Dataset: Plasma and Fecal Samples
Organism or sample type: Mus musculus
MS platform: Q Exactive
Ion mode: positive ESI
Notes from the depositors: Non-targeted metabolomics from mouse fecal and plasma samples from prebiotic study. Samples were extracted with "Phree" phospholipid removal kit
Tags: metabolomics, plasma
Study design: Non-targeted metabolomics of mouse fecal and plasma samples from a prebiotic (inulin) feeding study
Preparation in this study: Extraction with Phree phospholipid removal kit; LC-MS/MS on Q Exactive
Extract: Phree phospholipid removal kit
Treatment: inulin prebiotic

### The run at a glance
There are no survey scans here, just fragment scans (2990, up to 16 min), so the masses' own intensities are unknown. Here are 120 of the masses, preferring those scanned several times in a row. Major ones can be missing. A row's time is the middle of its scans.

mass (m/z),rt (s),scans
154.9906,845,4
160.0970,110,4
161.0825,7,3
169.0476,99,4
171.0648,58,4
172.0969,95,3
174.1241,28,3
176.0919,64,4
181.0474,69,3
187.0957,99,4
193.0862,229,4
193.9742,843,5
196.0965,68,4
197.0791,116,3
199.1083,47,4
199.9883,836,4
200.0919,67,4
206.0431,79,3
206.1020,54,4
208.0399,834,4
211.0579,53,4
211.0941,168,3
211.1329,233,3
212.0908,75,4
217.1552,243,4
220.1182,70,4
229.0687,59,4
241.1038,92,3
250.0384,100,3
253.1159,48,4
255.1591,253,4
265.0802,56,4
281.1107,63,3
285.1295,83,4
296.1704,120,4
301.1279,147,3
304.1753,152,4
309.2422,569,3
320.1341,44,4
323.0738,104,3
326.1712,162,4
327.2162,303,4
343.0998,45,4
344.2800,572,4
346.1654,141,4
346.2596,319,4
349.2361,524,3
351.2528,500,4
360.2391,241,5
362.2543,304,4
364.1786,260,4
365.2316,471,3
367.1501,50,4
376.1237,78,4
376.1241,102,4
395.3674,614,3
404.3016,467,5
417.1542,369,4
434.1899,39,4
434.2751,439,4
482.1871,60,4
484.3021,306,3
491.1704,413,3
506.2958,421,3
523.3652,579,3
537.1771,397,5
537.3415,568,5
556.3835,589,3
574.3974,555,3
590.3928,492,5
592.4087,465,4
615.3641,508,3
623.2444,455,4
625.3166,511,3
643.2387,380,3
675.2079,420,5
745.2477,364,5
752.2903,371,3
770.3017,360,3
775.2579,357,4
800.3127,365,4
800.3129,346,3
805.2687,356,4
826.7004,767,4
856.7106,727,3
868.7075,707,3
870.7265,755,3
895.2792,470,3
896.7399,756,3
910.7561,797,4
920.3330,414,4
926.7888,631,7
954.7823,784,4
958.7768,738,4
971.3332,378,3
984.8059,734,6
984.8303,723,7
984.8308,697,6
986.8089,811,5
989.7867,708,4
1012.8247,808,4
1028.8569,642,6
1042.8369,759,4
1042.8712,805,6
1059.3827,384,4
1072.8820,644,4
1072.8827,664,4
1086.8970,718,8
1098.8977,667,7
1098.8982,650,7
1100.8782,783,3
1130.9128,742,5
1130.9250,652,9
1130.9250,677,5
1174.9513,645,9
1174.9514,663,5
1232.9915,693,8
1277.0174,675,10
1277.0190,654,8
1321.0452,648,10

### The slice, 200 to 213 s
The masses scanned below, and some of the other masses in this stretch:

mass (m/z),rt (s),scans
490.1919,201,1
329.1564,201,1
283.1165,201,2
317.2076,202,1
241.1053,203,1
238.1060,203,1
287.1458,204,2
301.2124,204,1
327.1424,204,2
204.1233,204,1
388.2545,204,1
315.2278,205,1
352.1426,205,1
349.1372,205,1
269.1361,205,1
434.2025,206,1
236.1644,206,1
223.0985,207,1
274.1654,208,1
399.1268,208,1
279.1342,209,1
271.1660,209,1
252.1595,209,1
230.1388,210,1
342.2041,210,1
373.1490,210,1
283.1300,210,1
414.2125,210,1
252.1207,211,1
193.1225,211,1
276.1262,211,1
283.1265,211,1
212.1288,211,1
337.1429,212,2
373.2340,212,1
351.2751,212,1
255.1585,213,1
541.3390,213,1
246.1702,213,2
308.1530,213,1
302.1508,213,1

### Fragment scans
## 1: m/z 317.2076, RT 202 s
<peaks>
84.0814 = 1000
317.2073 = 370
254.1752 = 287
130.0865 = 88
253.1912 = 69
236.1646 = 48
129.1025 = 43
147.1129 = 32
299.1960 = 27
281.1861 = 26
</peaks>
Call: Ion C15H29N2O5+, likely [M+H]+ of C15H28N2O5; structure open. (p = 1.00). Likely class: Carboxylic acids and derivatives.
Peak formulas, by exact mass:
m/z 84.0814 C5H10N+
m/z 129.1025 C6H13N2O+
m/z 130.0865 C6H12NO2+
m/z 236.1646 C14H22NO2+
m/z 253.1912 C14H25N2O2+ (CH2O2 + H2O lost)
m/z 254.1752 C14H24NO3+ (CH5NO2 lost)
m/z 317.2073 C15H29N2O5+ precursor
Candidates for C15H28N2O5 [M+H]+, with the chance of each:
9-[[(5S)-5-amino-5-carboxypentyl]amino]-9-oxononanoic acid, NC(CCCCNC(=O)CCCCCCCC(=O)O)C(=O)O (34%)
9-[[(1S)-5-amino-1-carboxypentyl]amino]-9-oxononanoic acid, NCCCCC(NC(=O)CCCCCCCC(=O)O)C(=O)O (in silico) (13%)
none of these (53%)

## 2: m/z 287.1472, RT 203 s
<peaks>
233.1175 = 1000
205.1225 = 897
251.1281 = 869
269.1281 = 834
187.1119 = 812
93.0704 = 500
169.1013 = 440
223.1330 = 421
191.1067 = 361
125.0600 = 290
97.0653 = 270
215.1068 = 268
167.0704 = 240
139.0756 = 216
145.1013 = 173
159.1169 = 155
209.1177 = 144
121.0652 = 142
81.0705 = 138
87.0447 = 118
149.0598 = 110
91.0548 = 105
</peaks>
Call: Fragments with one fitting formula: 169.1013 C13H13+, 159.1169 C12H15+, 145.1013 C11H13+, 125.0600 C7H9O2+, 121.0652 C8H9O+, 97.0653 C6H9O+, 93.0704 C7H9+, 91.0548 C7H7+, 87.0447 C4H7O2+, 81.0705 C6H9+.

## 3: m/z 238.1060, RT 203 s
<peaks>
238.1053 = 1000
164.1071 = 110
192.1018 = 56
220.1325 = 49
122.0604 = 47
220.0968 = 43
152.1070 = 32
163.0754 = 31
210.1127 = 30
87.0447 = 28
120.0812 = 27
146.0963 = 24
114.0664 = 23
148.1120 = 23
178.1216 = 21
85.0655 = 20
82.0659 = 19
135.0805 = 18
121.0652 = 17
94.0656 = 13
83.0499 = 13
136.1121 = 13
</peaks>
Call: Best ion formula, uncertain: C10H17NNaO4+. Another ion of the same compound would help confirm this. (p = 0.51).
Peak formulas, by exact mass:
m/z 82.0659 C5H8N+
m/z 83.0499 C5H7O+
m/z 85.0655 C5H9O+
m/z 87.0447 C4H7O2+
m/z 94.0656 C6H8N+
m/z 120.0812 C8H10N+
m/z 121.0652 C8H9O+
m/z 122.0604 C7H8NO+
m/z 135.0805 C9H11O+
m/z 136.1121 C9H14N+
m/z 146.0963 C10H12N+
m/z 152.1070 C9H14NO+ (CH3NaO3 lost)
m/z 163.0754 C10H11O2+
m/z 164.1071 C10H14NO+
m/z 238.1053 C10H17NNaO4+ precursor

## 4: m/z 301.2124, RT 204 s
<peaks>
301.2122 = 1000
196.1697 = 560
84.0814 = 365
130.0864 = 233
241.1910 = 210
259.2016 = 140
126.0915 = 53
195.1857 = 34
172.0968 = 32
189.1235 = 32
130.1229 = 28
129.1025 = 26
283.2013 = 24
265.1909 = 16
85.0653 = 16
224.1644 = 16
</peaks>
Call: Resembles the [M+H]+ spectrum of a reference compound (CCCNCCCCC(NC(C)=O)C(=O)O, m/z 231.1703); the precursor differs by +C4H6O. (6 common, 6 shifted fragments) Formula C15H28N2O4, [M+H]+.
Peak formulas, by exact mass:
m/z 84.0814 C5H10N+
m/z 85.0653 C5H9O+
m/z 126.0915 C7H12NO+
m/z 130.0864 C6H12NO2+
m/z 172.0968 C8H14NO3+
m/z 196.1697 C12H22NO+
m/z 224.1644 C13H22NO2+ (C2H7NO2 lost)
m/z 241.1910 C13H25N2O2+ (C2H4O2 lost)
m/z 259.2016 C13H27N2O3+ (C2H2O lost)
m/z 265.1909 C15H25N2O2+ (2 H2O lost)
m/z 283.2013 C15H27N2O3+ (H2O lost)
m/z 301.2122 C15H29N2O4+ precursor

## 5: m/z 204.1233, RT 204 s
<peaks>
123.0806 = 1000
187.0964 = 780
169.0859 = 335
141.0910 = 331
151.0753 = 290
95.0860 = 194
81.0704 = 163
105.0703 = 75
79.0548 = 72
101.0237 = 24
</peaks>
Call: Ion formula C9H18NO4+; adduct and structure open. (p = 1.00).
Peak formulas, by exact mass:
m/z 79.0548 C6H7+
m/z 81.0704 C6H9+
m/z 95.0860 C7H11+
m/z 105.0703 C8H9+
m/z 123.0806 C8H11O+
m/z 141.0910 C8H13O2+ (CH5NO2 lost)
m/z 151.0753 C9H11O2+ (2 H2O + NH3 lost)
m/z 169.0859 C9H13O3+ (H2O + NH3 lost)
m/z 187.0964 C9H15O4+ (NH3 lost)

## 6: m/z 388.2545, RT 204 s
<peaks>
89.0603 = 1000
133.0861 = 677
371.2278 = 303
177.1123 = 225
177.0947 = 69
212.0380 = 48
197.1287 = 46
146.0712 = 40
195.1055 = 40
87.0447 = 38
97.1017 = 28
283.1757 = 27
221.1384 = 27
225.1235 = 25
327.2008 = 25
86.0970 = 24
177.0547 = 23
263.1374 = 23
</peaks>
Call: [M+NH4]+ of C16H34O9, probably Octaethylene glycol, OCCOCCOCCOCCOCCOCCOCCOCCO. (p = 0.89). Likely class: Organooxygen compounds.
Peak formulas, by exact mass:
m/z 89.0603 C4H9O2+ (*CCOCCO)
m/z 133.0861 C6H13O3+ (*CCOCCOCCO)
m/z 177.1123 C8H17O4+ (*CCOCCOCCOCCO)
m/z 371.2278 C16H35O9+ (NH3 lost)
Candidates for C16H34O9 [M+NH4]+, with the chance of each:
Octaethylene glycol, OCCOCCOCCOCCOCCOCCOCCOCCO (89%)
none of these (11%)

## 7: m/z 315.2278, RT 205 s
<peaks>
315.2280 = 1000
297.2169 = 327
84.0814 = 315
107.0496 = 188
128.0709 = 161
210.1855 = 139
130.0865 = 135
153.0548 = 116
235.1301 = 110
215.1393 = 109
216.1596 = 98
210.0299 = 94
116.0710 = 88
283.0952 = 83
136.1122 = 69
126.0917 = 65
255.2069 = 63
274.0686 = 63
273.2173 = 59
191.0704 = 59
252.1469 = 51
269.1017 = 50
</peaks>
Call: Ion C16H31N2O4+, likely [M+H]+ of C16H30N2O4; structure open. (p = 0.86).
Peak formulas, by exact mass:
m/z 84.0814 C5H10N+
m/z 107.0496 C7H7O+
m/z 116.0710 C5H10NO2+
m/z 126.0917 C7H12NO+
m/z 128.0709 C6H10NO2+
m/z 130.0865 C6H12NO2+
m/z 136.1122 C9H14N+
m/z 153.0548 C8H9O3+
m/z 210.1855 C13H24NO+
m/z 215.1393 C10H19N2O3+
m/z 216.1596 C11H22NO3+ (C5H9NO lost)
m/z 255.2069 C14H27N2O2+ (C2H4O2 lost)
m/z 273.2173 C14H29N2O3+ (C2H2O lost)
m/z 297.2169 C16H29N2O3+ (H2O lost)
m/z 315.2280 C16H31N2O4+ precursor

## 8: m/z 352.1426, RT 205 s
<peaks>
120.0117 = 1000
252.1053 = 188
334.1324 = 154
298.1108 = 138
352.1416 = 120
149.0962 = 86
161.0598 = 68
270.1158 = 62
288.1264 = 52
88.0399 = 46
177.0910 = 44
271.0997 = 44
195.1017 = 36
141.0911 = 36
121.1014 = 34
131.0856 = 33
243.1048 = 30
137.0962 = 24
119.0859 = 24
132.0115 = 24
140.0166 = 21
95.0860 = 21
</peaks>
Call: Ion C14H26NO7S+, likely [M+H]+ of C14H25NO7S; structure open. (p = 0.77).
Peak formulas, by exact mass:
m/z 88.0399 C3H6NO2+
m/z 120.0117 C3H6NO2S+
m/z 149.0962 C10H13O+
m/z 161.0598 C10H9O2+
m/z 177.0910 C11H13O2+
m/z 252.1053 C13H18NO2S+
m/z 270.1158 C13H20NO3S+
m/z 271.0997 C13H19O4S+
m/z 288.1264 C13H22NO4S+ (CH2O2 + H2O lost)
m/z 298.1108 C14H20NO4S+ (3 H2O lost)
m/z 334.1324 C14H24NO6S+ (H2O lost)
m/z 352.1416 C14H26NO7S+ precursor

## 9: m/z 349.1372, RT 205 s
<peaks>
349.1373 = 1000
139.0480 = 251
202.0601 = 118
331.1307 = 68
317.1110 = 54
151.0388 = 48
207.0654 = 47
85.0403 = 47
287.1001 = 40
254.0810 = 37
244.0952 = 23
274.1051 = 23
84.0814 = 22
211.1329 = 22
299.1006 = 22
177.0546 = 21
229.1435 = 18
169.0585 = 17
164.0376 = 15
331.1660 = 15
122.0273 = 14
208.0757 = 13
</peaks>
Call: Best ion formula, uncertain: C15H22N2NaO6+. (p = 0.56).
Peak formulas, by exact mass:
m/z 84.0814 C5H10N+
m/z 85.0403 C3H5N2O+
m/z 139.0480 C4H8N2NaO2+
m/z 151.0388 C8H7O3+
m/z 169.0585 C5H10N2NaO3+
m/z 177.0546 C10H9O3+
m/z 202.0601 C10H11NaO3+•
m/z 207.0654 C11H11O4+
m/z 208.0757 C14H10NO+
m/z 211.1329 C12H19O3+
m/z 229.1435 C12H21O4+
m/z 244.0952 C12H15NNaO3+
m/z 254.0810 C15H12NO3+
m/z 274.1051 C13H17NNaO4+ (C2H5NO2 lost)
m/z 287.1001 C13H16N2NaO4+ (C2H6O2 lost)
m/z 317.1110 C14H18N2NaO5+ (CH4O lost)
m/z 349.1373 C15H22N2NaO6+ precursor

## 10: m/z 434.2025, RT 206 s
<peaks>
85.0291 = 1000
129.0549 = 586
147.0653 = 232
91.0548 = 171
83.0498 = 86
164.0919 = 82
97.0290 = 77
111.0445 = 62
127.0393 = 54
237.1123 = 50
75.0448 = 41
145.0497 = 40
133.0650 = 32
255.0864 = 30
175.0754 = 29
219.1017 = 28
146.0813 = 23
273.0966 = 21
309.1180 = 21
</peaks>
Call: Ion C19H32NO10+, likely [M+NH4]+ of C19H28O10; structure open. (p = 0.98).
Peak formulas, by exact mass:
m/z 75.0448 C3H7O2+
m/z 83.0498 C5H7O+
m/z 85.0291 C4H5O2+
m/z 91.0548 C7H7+
m/z 97.0290 C5H5O2+
m/z 111.0445 C6H7O2+
m/z 127.0393 C6H7O3+
m/z 129.0549 C6H9O3+
m/z 145.0497 C6H9O4+
m/z 147.0653 C6H11O4+
m/z 164.0919 C6H14NO4+
m/z 237.1123 C13H17O4+
Candidates for C19H28O10 [M+NH4]+, with the chance of each:
hydrangeifolin I, CC1OC(OCC2OC(OCc3ccccc3)C(O)C(O)C2O)C(O)C(O)C1O (15%)
CC1OC(OC2C(OCc3ccccc3)OC(CO)C(O)C2O)C(O)C(O)C1O (12%)
none of these (73%)

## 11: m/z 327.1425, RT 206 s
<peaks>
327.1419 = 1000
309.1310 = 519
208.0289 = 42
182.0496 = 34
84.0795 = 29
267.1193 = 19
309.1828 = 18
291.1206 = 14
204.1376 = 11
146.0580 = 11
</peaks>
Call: Candidate ion formulas, none certain: C14H24NaO7+, score 0.14.

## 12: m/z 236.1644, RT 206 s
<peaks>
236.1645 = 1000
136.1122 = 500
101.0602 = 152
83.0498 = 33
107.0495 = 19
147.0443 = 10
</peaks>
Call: Ion formula C14H22NO2+; adduct and structure open. (p = 1.00).
Peak formulas, by exact mass:
m/z 83.0498 C5H7O+
m/z 101.0602 C5H9O2+
m/z 136.1122 C9H14N+
m/z 236.1645 C14H22NO2+ precursor

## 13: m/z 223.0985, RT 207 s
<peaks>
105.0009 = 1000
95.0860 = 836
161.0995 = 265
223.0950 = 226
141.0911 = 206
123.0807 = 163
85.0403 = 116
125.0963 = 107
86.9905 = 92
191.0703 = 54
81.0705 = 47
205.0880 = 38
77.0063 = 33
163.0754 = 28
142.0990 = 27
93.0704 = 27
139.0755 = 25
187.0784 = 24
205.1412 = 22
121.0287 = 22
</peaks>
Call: Fragments with one fitting formula: 141.0911 C8H13O2+, 125.0963 C8H13O+, 123.0807 C8H11O+, 95.0860 C7H11+.

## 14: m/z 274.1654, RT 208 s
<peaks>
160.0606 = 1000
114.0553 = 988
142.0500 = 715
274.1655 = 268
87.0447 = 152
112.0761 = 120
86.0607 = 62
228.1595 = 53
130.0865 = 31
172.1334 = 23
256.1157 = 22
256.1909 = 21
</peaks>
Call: Ion C13H24NO5+, likely [M+H]+ of C13H23NO5; structure open. (p = 0.99). Likely class: Carboxylic acids and derivatives.
Peak formulas, by exact mass:
m/z 86.0607 C4H8NO+
m/z 87.0447 C4H7O2+
m/z 112.0761 C6H10NO+
m/z 114.0553 C5H8NO2+
m/z 142.0500 C6H8NO3+
m/z 160.0606 C6H10NO4+
m/z 228.1595 C12H22NO3+ (CH2O2 lost)
m/z 274.1655 C13H24NO5+ precursor
Candidates for C13H23NO5 [M+H]+, with the chance of each:
CCCCCC(=O)CC(NCCCC(=O)O)C(=O)O (in silico) (21%)
none of these (79%)

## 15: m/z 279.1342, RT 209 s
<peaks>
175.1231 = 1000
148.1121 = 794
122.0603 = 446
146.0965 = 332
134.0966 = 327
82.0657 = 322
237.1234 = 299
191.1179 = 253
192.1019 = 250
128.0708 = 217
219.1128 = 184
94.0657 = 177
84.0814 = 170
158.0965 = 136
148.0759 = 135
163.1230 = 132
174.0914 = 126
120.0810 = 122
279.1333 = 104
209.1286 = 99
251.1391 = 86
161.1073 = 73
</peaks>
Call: Best ion formula, uncertain: C14H19N2O4+. (p = 0.52).
Peak formulas, by exact mass:
m/z 82.0657 C5H8N+
m/z 84.0814 C5H10N+
m/z 94.0657 C6H8N+
m/z 120.0810 C8H10N+
m/z 122.0603 C7H8NO+
m/z 128.0708 C6H10NO2+
m/z 134.0966 C9H12N+
m/z 146.0965 C10H12N+
m/z 148.0759 C9H10NO+
m/z 148.1121 C10H14N+
m/z 158.0965 C11H12N+
m/z 161.1073 C10H13N2+
m/z 163.1230 C10H15N2+
m/z 174.0914 C11H12NO+
m/z 175.1231 C11H15N2+
m/z 191.1179 C11H15N2O+ (C3H4O3 lost)
m/z 192.1019 C11H14NO2+ (C3H5NO2 lost)
m/z 209.1286 C11H17N2O2+ (C3H2O2 lost)
m/z 219.1128 C12H15N2O2+ (C2H4O2 lost)
m/z 237.1234 C12H17N2O3+ (C2H2O lost)
m/z 251.1391 C13H19N2O3+ (CO lost)
m/z 279.1333 C14H19N2O4+ precursor

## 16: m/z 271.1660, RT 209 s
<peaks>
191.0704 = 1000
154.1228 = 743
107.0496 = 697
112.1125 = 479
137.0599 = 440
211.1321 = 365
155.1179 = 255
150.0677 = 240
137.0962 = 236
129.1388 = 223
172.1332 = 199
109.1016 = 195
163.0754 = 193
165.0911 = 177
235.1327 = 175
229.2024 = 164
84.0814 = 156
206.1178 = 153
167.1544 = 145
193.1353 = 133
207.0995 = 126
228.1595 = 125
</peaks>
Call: Best ion formula, uncertain: C13H23N2O4+. Another ion of the same compound would help confirm this. (p = 0.55).
Peak formulas, by exact mass:
m/z 84.0814 C5H10N+
m/z 107.0496 C7H7O+
m/z 109.1016 C8H13+
m/z 112.1125 C7H14N+
m/z 129.1388 C7H17N2+
m/z 137.0599 C8H9O2+
m/z 137.0962 C9H13O+
m/z 150.0677 C9H10O2+•
m/z 154.1228 C9H16NO+
m/z 155.1179 C8H15N2O+
m/z 163.0754 C10H11O2+
m/z 165.0911 C10H13O2+
m/z 167.1544 C10H19N2+
m/z 172.1332 C9H18NO2+ (C4H5NO2 lost)
m/z 206.1178 C12H16NO2+
m/z 228.1595 C12H22NO3+ (HNCO lost)

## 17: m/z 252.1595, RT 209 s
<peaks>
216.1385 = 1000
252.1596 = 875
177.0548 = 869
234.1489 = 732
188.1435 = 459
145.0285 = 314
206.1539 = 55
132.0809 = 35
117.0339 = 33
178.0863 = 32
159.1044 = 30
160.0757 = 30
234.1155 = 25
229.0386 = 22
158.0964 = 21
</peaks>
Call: Ion formula C14H22NO3+; adduct and structure open. Another ion of the same compound would help confirm this. (p = 0.96).
Peak formulas, by exact mass:
m/z 188.1435 C13H18N+ (CH2O2 + H2O lost)
m/z 206.1539 C13H20NO+ (CH2O2 lost)
m/z 216.1385 C14H18NO+ (2 H2O lost)
m/z 234.1489 C14H20NO2+ (H2O lost)
m/z 252.1596 C14H22NO3+ precursor

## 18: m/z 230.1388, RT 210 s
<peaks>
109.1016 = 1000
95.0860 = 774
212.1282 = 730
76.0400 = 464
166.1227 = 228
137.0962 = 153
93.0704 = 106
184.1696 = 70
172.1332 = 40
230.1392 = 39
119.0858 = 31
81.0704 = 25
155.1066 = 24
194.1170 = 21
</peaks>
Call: Ion C11H20NO4+, likely [M+H]+ of C11H19NO4; structure open. (p = 0.96).
Peak formulas, by exact mass:
m/z 76.0400 C2H6NO2+
m/z 93.0704 C7H9+
m/z 95.0860 C7H11+
m/z 109.1016 C8H13+
m/z 137.0962 C9H13O+ (C2H7NO3 lost)
m/z 166.1227 C10H16NO+ (CH2O2 + H2O lost)
m/z 212.1282 C11H18NO3+ (H2O lost)
m/z 230.1392 C11H20NO4+ precursor

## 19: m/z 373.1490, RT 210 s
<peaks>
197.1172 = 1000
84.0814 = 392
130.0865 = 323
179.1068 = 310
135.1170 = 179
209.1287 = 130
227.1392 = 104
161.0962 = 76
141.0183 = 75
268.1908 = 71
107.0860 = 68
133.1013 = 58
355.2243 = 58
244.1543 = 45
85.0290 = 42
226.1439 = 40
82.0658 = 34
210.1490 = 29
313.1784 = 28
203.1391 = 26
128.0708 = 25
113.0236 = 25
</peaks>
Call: Mass differences fit C6H8O6 to 197.1172. Fragments with one fitting formula: 135.1170 C10H15+, 133.1013 C10H13+, 130.0865 C6H12NO2+, 107.0860 C8H11+, 84.0814 C5H10N+. Commonly read as 84.0814 (lysine or pipecolate immonium), though other structures fit.

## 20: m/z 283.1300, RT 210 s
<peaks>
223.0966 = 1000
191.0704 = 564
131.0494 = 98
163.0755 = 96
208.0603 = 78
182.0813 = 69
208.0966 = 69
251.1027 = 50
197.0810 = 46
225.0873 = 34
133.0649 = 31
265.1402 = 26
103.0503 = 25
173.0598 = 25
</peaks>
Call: Reads as calcium adduct ion (CaC9H25NO6+). (p = 0.56)

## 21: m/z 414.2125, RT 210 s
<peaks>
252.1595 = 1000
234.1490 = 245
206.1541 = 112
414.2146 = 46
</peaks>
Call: Best ion formula, uncertain: C20H32NO8+. (p = 0.68).
Peak formulas, by exact mass:
m/z 206.1541 C13H20NO+
m/z 234.1490 C14H20NO2+
m/z 252.1595 C14H22NO3+
m/z 414.2146 C20H32NO8+ precursor

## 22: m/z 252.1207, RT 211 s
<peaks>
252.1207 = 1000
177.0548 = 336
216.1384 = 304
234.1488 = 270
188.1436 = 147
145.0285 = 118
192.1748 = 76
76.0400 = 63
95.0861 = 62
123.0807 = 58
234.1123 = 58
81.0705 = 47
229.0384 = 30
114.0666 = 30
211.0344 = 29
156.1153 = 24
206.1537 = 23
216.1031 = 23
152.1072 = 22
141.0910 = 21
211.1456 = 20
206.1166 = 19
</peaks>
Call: Elutes with scan 18, and the two masses fit one molecule, C11H19NO4, as [M+H]+ there and [M+Na]+ here. The ion is then C11H19NNaO4+.

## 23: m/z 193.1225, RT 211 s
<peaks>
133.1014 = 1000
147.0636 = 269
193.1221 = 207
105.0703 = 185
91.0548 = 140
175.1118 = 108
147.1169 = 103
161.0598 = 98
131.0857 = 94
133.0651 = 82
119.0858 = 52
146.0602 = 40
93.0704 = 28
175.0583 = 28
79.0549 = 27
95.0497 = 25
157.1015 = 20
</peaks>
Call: Ion formula C12H17O2+; adduct and structure open. (p = 1.00).
Peak formulas, by exact mass:
m/z 91.0548 C7H7+
m/z 105.0703 C8H9+ (C4H8O2 lost)
m/z 119.0858 C9H11+ (C3H6O2 lost)
m/z 131.0857 C10H11+ (C2H6O2 lost)
m/z 133.0651 C9H9O+ (C3H8O lost)
m/z 133.1014 C10H13+ (C2H4O2 lost)
m/z 147.1169 C11H15+ (CH2O2 lost)
m/z 175.1118 C12H15O+ (H2O lost)
m/z 193.1221 C12H17O2+ precursor

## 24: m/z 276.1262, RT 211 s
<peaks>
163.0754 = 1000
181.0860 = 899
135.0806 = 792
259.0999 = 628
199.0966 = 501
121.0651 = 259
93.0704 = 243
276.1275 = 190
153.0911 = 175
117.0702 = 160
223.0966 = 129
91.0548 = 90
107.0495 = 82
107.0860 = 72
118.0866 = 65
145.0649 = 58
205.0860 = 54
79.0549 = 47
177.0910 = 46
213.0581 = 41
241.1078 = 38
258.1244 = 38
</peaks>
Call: Ion formula C12H22NO4S+; adduct and structure open. (p = 0.99).
Peak formulas, by exact mass:
m/z 79.0549 C6H7+
m/z 91.0548 C7H7+
m/z 93.0704 C7H9+
m/z 107.0495 C7H7O+
m/z 107.0860 C8H11+
m/z 117.0702 C9H9+
m/z 121.0651 C8H9O+
m/z 135.0806 C9H11O+
m/z 145.0649 C10H9O+
m/z 153.0911 C9H13O2+
m/z 163.0754 C10H11O2+
m/z 177.0910 C11H13O2+
m/z 181.0860 C10H13O3+
m/z 199.0966 C10H15O4+ (C2H7NS lost)
m/z 213.0581 C10H13O3S+
m/z 259.0999 C12H19O4S+ (NH3 lost)
m/z 276.1275 C12H22NO4S+ precursor

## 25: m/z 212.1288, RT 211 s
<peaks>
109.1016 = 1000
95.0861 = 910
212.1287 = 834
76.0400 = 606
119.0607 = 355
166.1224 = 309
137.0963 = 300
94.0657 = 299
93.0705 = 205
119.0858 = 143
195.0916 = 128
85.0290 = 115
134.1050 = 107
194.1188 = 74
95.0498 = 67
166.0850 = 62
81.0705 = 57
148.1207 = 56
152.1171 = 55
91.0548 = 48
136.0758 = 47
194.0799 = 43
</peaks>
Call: Elutes with scan 18, and the two masses fit one molecule, C11H19NO4, as [M+H]+ there and [M+H-H2O]+ here. That would make the ion C11H18NO3+.
Peak formulas, by exact mass:
m/z 76.0400 C2H6NO2+
m/z 81.0705 C6H9+
m/z 85.0290 C4H5O2+
m/z 91.0548 C7H7+
m/z 93.0705 C7H9+
m/z 94.0657 C6H8N+
m/z 95.0498 C6H7O+
m/z 95.0861 C7H11+
m/z 109.1016 C8H13+
m/z 119.0858 C9H11+ (C2H7NO3 lost)
m/z 136.0758 C8H10NO+ (C3H8O2 lost)
m/z 137.0963 C9H13O+ (C2H5NO2 lost)
m/z 166.1224 C10H16NO+ (CH2O2 lost)
m/z 194.1188 C11H16NO2+ (H2O lost)
m/z 212.1287 C11H18NO3+ precursor

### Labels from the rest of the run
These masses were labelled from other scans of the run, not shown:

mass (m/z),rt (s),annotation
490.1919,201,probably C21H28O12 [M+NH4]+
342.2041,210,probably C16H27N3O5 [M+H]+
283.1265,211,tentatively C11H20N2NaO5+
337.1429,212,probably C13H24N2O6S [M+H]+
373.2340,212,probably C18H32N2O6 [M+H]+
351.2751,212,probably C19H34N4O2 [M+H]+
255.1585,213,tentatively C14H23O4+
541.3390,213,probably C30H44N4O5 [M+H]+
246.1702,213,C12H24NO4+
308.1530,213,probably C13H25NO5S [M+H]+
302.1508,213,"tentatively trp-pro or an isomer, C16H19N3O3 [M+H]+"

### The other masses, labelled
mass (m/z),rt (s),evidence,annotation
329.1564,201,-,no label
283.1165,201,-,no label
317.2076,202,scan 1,probably C15H28N2O5 [M+H]+
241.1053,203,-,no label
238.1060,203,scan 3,tentatively C10H17NNaO4+
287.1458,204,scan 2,no label
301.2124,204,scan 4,probably C15H28N2O4 [M+H]+
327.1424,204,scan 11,no label
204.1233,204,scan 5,C9H18NO4+
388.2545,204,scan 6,"likely Octaethylene glycol, C16H34O9 [M+NH4]+, usually a lab contaminant"
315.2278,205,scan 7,probably C16H30N2O4 [M+H]+
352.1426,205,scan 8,probably C14H25NO7S [M+H]+
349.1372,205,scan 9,tentatively C15H22N2NaO6+
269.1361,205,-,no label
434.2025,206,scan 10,probably C19H28O10 [M+NH4]+
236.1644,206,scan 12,C14H22NO2+
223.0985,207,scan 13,no label
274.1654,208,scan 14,probably C13H23NO5 [M+H]+
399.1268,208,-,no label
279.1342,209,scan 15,tentatively C14H19N2O4+
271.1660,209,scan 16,tentatively C13H23N2O4+
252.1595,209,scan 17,probably C14H22NO3+
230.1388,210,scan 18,probably C11H19NO4 [M+H]+
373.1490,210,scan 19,no label
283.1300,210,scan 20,probably a calcium adduct ion
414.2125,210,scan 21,tentatively C20H32NO8+
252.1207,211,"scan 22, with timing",probably [M+Na]+ of the molecule that gives 230.1388 (C11H19NO4)
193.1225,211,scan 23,C12H17O2+
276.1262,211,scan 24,C12H22NO4S+
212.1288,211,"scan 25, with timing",probably [M+H-H2O]+ of the molecule that gives 230.1388 (C11H19NO4)

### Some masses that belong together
- At 210 s, 3 masses probably come from one molecule, C11H19NO4: 230.1388 [M+H]+, 252.1207 [M+Na]+ and 212.1288 [M+H-H2O]+.